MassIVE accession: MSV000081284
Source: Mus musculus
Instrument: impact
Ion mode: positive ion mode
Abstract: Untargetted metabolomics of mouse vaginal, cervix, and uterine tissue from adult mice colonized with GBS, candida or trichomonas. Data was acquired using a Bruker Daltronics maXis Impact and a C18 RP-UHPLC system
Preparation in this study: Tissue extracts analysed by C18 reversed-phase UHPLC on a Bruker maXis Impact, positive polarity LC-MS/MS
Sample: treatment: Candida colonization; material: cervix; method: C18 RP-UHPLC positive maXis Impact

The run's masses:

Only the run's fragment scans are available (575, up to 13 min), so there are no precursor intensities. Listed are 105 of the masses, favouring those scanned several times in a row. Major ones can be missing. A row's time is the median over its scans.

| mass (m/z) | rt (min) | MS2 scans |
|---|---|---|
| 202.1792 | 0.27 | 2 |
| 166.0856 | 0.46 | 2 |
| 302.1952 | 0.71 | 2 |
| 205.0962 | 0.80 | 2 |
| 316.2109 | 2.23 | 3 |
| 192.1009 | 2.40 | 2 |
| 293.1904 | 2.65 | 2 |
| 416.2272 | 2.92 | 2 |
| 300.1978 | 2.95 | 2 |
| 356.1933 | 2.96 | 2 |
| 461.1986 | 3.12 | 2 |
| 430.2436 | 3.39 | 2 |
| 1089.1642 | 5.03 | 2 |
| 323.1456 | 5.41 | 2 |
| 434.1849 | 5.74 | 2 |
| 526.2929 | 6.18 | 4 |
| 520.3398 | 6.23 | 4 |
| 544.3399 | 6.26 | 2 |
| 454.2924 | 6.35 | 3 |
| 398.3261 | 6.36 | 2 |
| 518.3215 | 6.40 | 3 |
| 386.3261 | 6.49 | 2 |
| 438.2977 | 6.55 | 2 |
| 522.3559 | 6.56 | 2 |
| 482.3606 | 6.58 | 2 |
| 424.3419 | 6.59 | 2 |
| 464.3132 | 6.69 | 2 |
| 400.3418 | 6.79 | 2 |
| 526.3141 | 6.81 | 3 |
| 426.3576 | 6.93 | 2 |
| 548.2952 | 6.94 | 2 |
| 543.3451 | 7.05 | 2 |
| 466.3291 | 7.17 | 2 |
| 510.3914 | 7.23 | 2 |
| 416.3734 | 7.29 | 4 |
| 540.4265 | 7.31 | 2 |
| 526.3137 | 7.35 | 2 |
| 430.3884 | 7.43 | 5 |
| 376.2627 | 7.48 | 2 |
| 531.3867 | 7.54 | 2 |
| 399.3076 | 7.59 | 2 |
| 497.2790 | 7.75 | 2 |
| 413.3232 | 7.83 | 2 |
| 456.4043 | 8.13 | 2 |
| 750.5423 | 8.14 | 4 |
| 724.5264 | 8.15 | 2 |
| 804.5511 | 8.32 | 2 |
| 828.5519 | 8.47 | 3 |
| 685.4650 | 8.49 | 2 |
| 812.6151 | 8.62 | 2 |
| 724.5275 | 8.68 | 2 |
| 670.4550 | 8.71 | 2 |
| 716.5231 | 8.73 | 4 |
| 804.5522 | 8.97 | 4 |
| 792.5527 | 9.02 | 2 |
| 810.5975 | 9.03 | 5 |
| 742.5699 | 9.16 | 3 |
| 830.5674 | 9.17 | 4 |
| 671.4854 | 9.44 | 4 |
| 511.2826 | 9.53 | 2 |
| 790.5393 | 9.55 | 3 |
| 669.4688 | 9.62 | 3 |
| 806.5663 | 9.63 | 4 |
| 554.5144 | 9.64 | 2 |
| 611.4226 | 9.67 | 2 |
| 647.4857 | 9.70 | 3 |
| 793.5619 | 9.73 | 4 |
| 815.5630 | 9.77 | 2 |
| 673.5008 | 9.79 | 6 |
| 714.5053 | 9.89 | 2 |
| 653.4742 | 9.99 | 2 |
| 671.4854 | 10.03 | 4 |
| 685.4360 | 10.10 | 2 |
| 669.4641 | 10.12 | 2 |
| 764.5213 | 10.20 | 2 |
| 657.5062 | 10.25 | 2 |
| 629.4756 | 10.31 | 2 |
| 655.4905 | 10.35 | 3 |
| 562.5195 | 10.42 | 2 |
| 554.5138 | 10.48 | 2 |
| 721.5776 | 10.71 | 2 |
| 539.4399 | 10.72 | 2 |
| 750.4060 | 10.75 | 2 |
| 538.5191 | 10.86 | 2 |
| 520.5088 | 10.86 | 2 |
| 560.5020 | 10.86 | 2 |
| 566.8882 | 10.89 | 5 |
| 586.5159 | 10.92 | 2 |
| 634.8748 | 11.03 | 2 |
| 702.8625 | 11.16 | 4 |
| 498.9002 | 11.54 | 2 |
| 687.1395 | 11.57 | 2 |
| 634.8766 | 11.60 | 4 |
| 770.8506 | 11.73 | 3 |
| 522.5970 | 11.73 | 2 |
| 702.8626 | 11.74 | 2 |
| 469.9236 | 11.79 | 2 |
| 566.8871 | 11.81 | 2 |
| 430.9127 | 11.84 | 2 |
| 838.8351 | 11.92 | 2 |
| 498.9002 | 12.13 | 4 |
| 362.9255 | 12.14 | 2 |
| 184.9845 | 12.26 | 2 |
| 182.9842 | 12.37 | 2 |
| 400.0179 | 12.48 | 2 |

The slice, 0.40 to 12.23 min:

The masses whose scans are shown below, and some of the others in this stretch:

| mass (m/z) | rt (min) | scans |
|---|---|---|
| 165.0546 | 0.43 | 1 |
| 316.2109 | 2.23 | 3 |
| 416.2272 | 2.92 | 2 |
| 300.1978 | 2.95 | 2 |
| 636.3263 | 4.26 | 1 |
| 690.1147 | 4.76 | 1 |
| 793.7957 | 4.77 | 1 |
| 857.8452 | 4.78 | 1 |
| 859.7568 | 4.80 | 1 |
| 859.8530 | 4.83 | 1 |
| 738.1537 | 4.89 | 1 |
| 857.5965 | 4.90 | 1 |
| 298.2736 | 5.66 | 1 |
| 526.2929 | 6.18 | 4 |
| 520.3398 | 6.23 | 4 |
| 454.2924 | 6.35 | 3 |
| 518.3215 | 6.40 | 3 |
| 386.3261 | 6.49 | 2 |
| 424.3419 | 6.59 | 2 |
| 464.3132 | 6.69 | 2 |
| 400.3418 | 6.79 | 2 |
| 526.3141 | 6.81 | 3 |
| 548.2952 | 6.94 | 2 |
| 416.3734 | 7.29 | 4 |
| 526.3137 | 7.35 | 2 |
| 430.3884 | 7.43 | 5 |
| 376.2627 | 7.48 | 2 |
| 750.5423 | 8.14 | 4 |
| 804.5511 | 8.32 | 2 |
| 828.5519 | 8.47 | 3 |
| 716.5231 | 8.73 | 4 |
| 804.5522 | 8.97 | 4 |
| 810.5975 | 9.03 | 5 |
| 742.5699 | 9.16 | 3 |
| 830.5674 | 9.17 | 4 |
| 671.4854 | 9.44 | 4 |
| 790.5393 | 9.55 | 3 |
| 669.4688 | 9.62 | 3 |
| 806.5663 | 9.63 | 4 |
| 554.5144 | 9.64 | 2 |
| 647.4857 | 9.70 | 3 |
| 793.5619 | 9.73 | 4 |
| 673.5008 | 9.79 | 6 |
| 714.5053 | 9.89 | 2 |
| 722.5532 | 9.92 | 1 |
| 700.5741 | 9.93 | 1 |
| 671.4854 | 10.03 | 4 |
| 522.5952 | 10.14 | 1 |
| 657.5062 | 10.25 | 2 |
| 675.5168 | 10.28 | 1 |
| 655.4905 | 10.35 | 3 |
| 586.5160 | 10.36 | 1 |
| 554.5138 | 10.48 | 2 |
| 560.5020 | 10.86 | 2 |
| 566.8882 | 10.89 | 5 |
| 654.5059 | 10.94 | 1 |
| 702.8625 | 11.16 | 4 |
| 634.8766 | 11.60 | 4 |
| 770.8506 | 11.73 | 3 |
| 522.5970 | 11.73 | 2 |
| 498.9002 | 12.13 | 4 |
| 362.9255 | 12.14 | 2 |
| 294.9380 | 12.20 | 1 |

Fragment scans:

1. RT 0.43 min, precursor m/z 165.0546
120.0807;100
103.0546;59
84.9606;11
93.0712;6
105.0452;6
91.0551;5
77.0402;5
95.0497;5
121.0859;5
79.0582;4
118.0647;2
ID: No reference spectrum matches. No formula scored well. Small ions: 103.0546 C8H7+, 91.0551 C7H7+.

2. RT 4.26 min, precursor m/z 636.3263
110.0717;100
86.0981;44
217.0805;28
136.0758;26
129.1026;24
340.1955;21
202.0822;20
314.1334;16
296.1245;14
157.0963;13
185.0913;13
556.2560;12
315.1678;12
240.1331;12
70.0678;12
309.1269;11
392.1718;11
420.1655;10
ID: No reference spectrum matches. No formula scored well. Small ions: 136.0758 C8H10NO+, 129.1026 C6H13N2O+.

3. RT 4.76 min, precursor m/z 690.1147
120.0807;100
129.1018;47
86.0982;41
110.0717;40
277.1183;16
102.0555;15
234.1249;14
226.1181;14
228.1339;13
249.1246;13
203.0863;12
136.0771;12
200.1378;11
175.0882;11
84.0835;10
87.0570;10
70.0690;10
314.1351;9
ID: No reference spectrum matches. No formula scored well. Small ions: 120.0807 C8H10N+, 102.0555 C4H8NO2+.

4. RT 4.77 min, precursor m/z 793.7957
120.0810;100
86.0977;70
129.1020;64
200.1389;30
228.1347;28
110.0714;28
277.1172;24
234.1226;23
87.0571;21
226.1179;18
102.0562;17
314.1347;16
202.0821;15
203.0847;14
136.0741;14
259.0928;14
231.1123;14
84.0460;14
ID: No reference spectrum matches. No formula scored well. Small ions: 120.0810 C8H10N+.

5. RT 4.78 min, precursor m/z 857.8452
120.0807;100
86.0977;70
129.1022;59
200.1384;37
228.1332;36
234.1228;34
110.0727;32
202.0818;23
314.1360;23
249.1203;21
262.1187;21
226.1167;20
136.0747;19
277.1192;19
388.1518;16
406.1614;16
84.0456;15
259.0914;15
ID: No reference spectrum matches. No formula scored well. Small ions: 120.0807 C8H10N+.

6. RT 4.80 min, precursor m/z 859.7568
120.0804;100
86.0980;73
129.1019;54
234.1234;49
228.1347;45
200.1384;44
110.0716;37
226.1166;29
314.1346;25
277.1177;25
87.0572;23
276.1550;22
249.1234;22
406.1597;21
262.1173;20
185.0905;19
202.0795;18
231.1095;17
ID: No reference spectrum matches. No formula scored well. Small ions: 120.0804 C8H10N+.

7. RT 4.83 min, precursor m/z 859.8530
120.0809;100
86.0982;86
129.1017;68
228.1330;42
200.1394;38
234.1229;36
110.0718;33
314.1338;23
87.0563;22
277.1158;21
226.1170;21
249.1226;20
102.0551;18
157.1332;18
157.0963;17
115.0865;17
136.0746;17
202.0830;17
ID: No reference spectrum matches. No formula scored well. Small ions: 120.0809 C8H10N+, 115.0865 C5H11N2O+, 102.0551 C4H8NO2+.

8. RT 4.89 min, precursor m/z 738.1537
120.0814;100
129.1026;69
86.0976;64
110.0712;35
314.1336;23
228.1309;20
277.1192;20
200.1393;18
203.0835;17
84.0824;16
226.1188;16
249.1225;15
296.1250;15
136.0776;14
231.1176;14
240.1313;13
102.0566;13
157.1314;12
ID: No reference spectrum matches. No formula scored well. Small ions: 129.1026 C6H13N2O+, 120.0814 C8H10N+.

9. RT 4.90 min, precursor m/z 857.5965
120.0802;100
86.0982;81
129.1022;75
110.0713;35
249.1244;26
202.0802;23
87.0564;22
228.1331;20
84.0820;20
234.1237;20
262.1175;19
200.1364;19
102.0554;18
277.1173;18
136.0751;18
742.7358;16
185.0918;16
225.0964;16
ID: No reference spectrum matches. No formula scored well. Small ions: 120.0802 C8H10N+, 102.0554 C4H8NO2+.

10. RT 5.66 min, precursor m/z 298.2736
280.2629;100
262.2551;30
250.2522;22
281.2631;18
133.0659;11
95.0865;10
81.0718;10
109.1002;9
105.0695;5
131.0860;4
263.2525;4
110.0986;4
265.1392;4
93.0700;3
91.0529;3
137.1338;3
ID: A weak lead: SPB 18:2;O2, C18H35NO2, [M+H]+. This scan alone may not settle the call.
Annotated peaks:
- 105.0695: C8H9+
- 109.1002: C8H13+
- 131.0860: C10H11+
- 250.2522: C17H32N+ (loss of CH4O2)
- 280.2629: C18H34NO+ (loss of H2O)

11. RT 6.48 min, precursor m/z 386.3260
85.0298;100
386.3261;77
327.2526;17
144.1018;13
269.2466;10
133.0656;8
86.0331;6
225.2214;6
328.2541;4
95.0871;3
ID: Fragments are those of a acylcarnitine. Mass fits CAR 15:0, C22H43NO4, as [M+H]+. The spectrum gives chain length, not branching or attachment site.
Annotated peaks:
- 133.0656: C9H9O+
- 144.1018: C7H14NO2+
- 225.2214: C15H29O+
- 269.2466: C17H33O2+
- 327.2526: C19H35O4+ (loss of C3H9N)
- 386.3261: C22H44NO4+ (precursor)

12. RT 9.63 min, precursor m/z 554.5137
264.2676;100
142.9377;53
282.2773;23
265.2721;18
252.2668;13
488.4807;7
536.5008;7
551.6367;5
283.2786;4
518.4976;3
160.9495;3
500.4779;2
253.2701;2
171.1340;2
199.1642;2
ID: A weak lead: Cer 34:1;O3, C34H67NO4, [M+H]+.
Annotated peaks:
- 252.2668: C17H34N+
- 264.2676: C18H34N+
- 282.2773: C18H36NO+
- 488.4807: C33H62NO+
- 536.5008: C34H66NO3+ (loss of H2O)

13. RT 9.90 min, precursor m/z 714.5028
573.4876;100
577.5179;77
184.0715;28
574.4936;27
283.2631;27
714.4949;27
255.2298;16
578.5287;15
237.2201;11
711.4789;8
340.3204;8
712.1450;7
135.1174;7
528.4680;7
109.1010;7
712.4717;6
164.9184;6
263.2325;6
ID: Composition C39H73NO8P+; not identified further. Class: Glycerophospholipids. This scan alone may not settle the call.
Annotated peaks:
- 109.1010: C8H13+
- 135.1174: C10H15+
- 237.2201: C16H29O+
- 283.2631: C18H35O2+
- 340.3204: C21H42NO2+
- 573.4876: C37H65O4+
- 577.5179: C37H69O4+

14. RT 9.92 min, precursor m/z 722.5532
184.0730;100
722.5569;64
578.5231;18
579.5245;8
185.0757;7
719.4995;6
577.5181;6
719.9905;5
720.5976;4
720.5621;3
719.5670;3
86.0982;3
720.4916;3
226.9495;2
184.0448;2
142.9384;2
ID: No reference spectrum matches. Tentative formulas, best first: C40H77NNaO8+ 0.10.

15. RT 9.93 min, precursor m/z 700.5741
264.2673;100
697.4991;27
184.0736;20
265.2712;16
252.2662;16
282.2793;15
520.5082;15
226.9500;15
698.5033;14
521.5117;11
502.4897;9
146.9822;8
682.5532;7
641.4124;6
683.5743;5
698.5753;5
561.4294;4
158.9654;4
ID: hexosylceramide; HexCer 18:1;O2/16:0; C40H77NO8; [M+H]+. Double-bond positions are not determined.
Annotated peaks:
- 264.2673: C18H34N+
- 282.2793: C18H36NO+
- 520.5082: C34H66NO2+

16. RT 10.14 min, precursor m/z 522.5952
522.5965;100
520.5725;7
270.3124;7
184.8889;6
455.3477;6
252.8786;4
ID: Ion formula probably C36H76N+.

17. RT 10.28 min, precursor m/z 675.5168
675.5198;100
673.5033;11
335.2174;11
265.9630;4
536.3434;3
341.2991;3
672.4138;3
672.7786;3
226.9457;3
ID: Ion formula probably C39H72NaO7+. Another ion of the same compound would help confirm this.

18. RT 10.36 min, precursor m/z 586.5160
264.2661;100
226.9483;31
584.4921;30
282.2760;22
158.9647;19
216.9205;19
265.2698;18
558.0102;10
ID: Ion formula probably C38H68NO3+. This scan alone may not settle the call. Some main peaks are unassigned, so the spectrum may be mixed.

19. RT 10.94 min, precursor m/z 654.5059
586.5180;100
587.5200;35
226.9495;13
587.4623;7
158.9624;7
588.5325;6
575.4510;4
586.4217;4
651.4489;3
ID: Reads as inorganic or metal-containing ion.

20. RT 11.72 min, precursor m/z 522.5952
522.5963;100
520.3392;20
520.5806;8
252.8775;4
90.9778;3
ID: Composition C36H76N+; not identified further. This scan alone may not settle the call.

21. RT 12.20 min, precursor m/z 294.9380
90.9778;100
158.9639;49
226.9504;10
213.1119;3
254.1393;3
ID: Reads as salt cluster ion.

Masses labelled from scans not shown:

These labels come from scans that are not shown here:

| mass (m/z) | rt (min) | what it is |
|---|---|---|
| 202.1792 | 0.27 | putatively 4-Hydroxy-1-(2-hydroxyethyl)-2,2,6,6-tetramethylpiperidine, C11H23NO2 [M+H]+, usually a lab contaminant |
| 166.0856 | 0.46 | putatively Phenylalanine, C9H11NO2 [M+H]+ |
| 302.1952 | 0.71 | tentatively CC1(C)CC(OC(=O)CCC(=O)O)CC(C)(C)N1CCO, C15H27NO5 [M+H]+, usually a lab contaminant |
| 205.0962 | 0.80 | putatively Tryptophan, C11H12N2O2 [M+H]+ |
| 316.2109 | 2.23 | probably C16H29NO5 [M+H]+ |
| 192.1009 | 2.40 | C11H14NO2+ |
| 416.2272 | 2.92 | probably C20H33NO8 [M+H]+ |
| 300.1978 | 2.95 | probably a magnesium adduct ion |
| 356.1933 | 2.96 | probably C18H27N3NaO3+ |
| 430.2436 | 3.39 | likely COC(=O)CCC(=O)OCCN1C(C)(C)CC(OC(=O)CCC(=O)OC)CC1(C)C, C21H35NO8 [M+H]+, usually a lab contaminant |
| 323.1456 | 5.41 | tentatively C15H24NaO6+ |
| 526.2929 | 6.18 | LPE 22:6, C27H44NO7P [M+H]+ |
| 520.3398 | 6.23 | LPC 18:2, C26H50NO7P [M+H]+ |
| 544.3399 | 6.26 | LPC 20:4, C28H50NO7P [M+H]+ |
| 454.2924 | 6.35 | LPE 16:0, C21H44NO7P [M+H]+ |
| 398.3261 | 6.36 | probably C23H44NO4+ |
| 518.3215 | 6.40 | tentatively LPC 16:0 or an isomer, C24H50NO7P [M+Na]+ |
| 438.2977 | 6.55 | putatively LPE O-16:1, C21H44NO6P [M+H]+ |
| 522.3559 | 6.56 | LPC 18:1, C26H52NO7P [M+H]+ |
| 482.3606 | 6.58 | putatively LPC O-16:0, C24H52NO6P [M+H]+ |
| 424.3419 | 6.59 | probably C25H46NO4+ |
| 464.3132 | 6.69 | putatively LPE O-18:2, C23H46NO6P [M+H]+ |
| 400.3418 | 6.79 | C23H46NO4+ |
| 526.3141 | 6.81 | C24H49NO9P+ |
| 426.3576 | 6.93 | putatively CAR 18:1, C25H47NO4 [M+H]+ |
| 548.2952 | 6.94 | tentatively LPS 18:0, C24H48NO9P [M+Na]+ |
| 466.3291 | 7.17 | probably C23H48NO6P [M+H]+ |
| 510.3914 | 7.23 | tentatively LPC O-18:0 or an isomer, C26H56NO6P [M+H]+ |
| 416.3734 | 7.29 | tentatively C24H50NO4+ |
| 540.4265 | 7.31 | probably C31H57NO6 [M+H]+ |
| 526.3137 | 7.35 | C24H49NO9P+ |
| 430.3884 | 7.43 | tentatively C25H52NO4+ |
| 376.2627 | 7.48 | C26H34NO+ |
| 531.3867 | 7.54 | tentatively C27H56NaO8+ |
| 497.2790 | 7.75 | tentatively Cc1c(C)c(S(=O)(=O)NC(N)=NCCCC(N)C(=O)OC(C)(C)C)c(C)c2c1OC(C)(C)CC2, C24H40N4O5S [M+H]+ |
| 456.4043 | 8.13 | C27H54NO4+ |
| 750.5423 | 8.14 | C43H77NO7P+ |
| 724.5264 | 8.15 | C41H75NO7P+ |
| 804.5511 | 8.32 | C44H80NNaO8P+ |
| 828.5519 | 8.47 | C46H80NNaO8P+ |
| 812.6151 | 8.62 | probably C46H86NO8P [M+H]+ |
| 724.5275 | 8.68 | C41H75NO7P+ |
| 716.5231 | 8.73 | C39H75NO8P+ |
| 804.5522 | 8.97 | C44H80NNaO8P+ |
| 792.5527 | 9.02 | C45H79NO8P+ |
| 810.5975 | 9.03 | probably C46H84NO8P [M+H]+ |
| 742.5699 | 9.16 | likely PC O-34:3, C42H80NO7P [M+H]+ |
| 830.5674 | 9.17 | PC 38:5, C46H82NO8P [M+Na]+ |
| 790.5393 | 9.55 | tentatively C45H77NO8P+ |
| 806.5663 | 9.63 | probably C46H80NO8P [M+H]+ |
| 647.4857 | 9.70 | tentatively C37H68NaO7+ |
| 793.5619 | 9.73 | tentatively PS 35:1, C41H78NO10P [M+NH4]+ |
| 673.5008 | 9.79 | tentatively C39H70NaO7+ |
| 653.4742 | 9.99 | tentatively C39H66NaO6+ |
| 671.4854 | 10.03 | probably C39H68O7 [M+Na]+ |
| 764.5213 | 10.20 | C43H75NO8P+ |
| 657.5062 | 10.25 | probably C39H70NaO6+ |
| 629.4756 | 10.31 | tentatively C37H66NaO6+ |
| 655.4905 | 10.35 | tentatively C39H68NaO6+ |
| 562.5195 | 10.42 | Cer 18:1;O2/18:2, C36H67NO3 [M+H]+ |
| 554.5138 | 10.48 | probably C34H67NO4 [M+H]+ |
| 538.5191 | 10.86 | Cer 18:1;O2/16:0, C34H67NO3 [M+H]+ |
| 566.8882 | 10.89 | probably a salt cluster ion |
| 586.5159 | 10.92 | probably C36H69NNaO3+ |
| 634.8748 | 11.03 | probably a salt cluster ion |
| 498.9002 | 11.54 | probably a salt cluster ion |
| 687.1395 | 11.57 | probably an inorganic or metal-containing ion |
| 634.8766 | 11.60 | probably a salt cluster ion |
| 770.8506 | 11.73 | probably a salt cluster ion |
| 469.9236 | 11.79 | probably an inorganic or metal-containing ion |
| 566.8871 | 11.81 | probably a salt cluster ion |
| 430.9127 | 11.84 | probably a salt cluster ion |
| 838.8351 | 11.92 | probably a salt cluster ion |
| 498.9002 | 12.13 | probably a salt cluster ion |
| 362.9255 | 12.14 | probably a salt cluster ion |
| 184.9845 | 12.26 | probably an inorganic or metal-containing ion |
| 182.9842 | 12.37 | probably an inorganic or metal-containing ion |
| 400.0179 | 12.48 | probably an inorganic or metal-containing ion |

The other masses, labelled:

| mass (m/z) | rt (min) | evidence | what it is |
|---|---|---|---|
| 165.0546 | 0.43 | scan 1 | unlabelled |
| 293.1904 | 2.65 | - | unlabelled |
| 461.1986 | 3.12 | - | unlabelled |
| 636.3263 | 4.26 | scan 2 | unlabelled |
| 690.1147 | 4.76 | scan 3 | unlabelled |
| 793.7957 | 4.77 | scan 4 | unlabelled |
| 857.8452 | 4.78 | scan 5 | unlabelled |
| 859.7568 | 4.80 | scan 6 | unlabelled |
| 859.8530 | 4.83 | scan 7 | unlabelled |
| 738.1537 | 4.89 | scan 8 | unlabelled |
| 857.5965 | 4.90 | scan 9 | unlabelled |
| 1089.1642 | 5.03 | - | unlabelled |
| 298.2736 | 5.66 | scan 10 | tentatively SPB 18:2;O2, C18H35NO2 [M+H]+ |
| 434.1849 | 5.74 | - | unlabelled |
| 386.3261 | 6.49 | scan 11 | CAR 15:0, C22H43NO4 [M+H]+ |
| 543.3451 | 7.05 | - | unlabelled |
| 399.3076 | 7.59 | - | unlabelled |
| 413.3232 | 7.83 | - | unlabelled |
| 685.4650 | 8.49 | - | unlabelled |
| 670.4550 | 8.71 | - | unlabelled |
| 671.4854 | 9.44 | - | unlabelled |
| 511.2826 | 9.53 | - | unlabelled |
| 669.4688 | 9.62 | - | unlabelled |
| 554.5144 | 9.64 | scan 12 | tentatively Cer 34:1;O3, C34H67NO4 [M+H]+ |
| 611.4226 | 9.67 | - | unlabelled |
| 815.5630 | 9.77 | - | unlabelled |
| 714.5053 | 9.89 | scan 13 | probably C39H73NO8P+ |
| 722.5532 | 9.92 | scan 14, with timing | probably [M+Na]+ of the molecule that gives 700.5741 (HexCer 18:1;O2/16:0) |
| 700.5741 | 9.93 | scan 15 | HexCer 18:1;O2/16:0, C40H77NO8 [M+H]+ |
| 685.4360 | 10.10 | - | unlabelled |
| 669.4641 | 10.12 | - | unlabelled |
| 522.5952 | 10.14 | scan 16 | tentatively C36H76N+ |
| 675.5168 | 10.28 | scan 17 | tentatively C39H72NaO7+ |
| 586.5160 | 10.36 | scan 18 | tentatively C38H68NO3+ (the spectrum may be mixed) |
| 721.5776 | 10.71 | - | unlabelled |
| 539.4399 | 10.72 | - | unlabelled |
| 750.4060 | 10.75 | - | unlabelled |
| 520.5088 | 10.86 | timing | probably [M+H-H2O]+ of the molecule that gives 538.5191 (Cer 18:1;O2/16:0) |
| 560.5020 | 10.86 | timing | probably [M+Na]+ of the molecule that gives 538.5191 (Cer 18:1;O2/16:0) |
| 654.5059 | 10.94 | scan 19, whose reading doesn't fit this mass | unlabelled |
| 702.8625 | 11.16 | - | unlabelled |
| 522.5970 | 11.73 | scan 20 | probably C36H76N+ |
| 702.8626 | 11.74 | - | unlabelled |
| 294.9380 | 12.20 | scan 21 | probably a salt cluster ion |

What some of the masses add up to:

- At 9.93 min, 2 masses probably come from one molecule, HexCer 18:1;O2/16:0 (C40H77NO8): 700.5741 [M+H]+ and 722.5532 [M+Na]+.
- At 10.86 min, 3 masses probably come from one molecule, Cer 18:1;O2/16:0 (C34H67NO3): 538.5191 [M+H]+, 560.5020 [M+Na]+ and 520.5088 [M+H-H2O]+.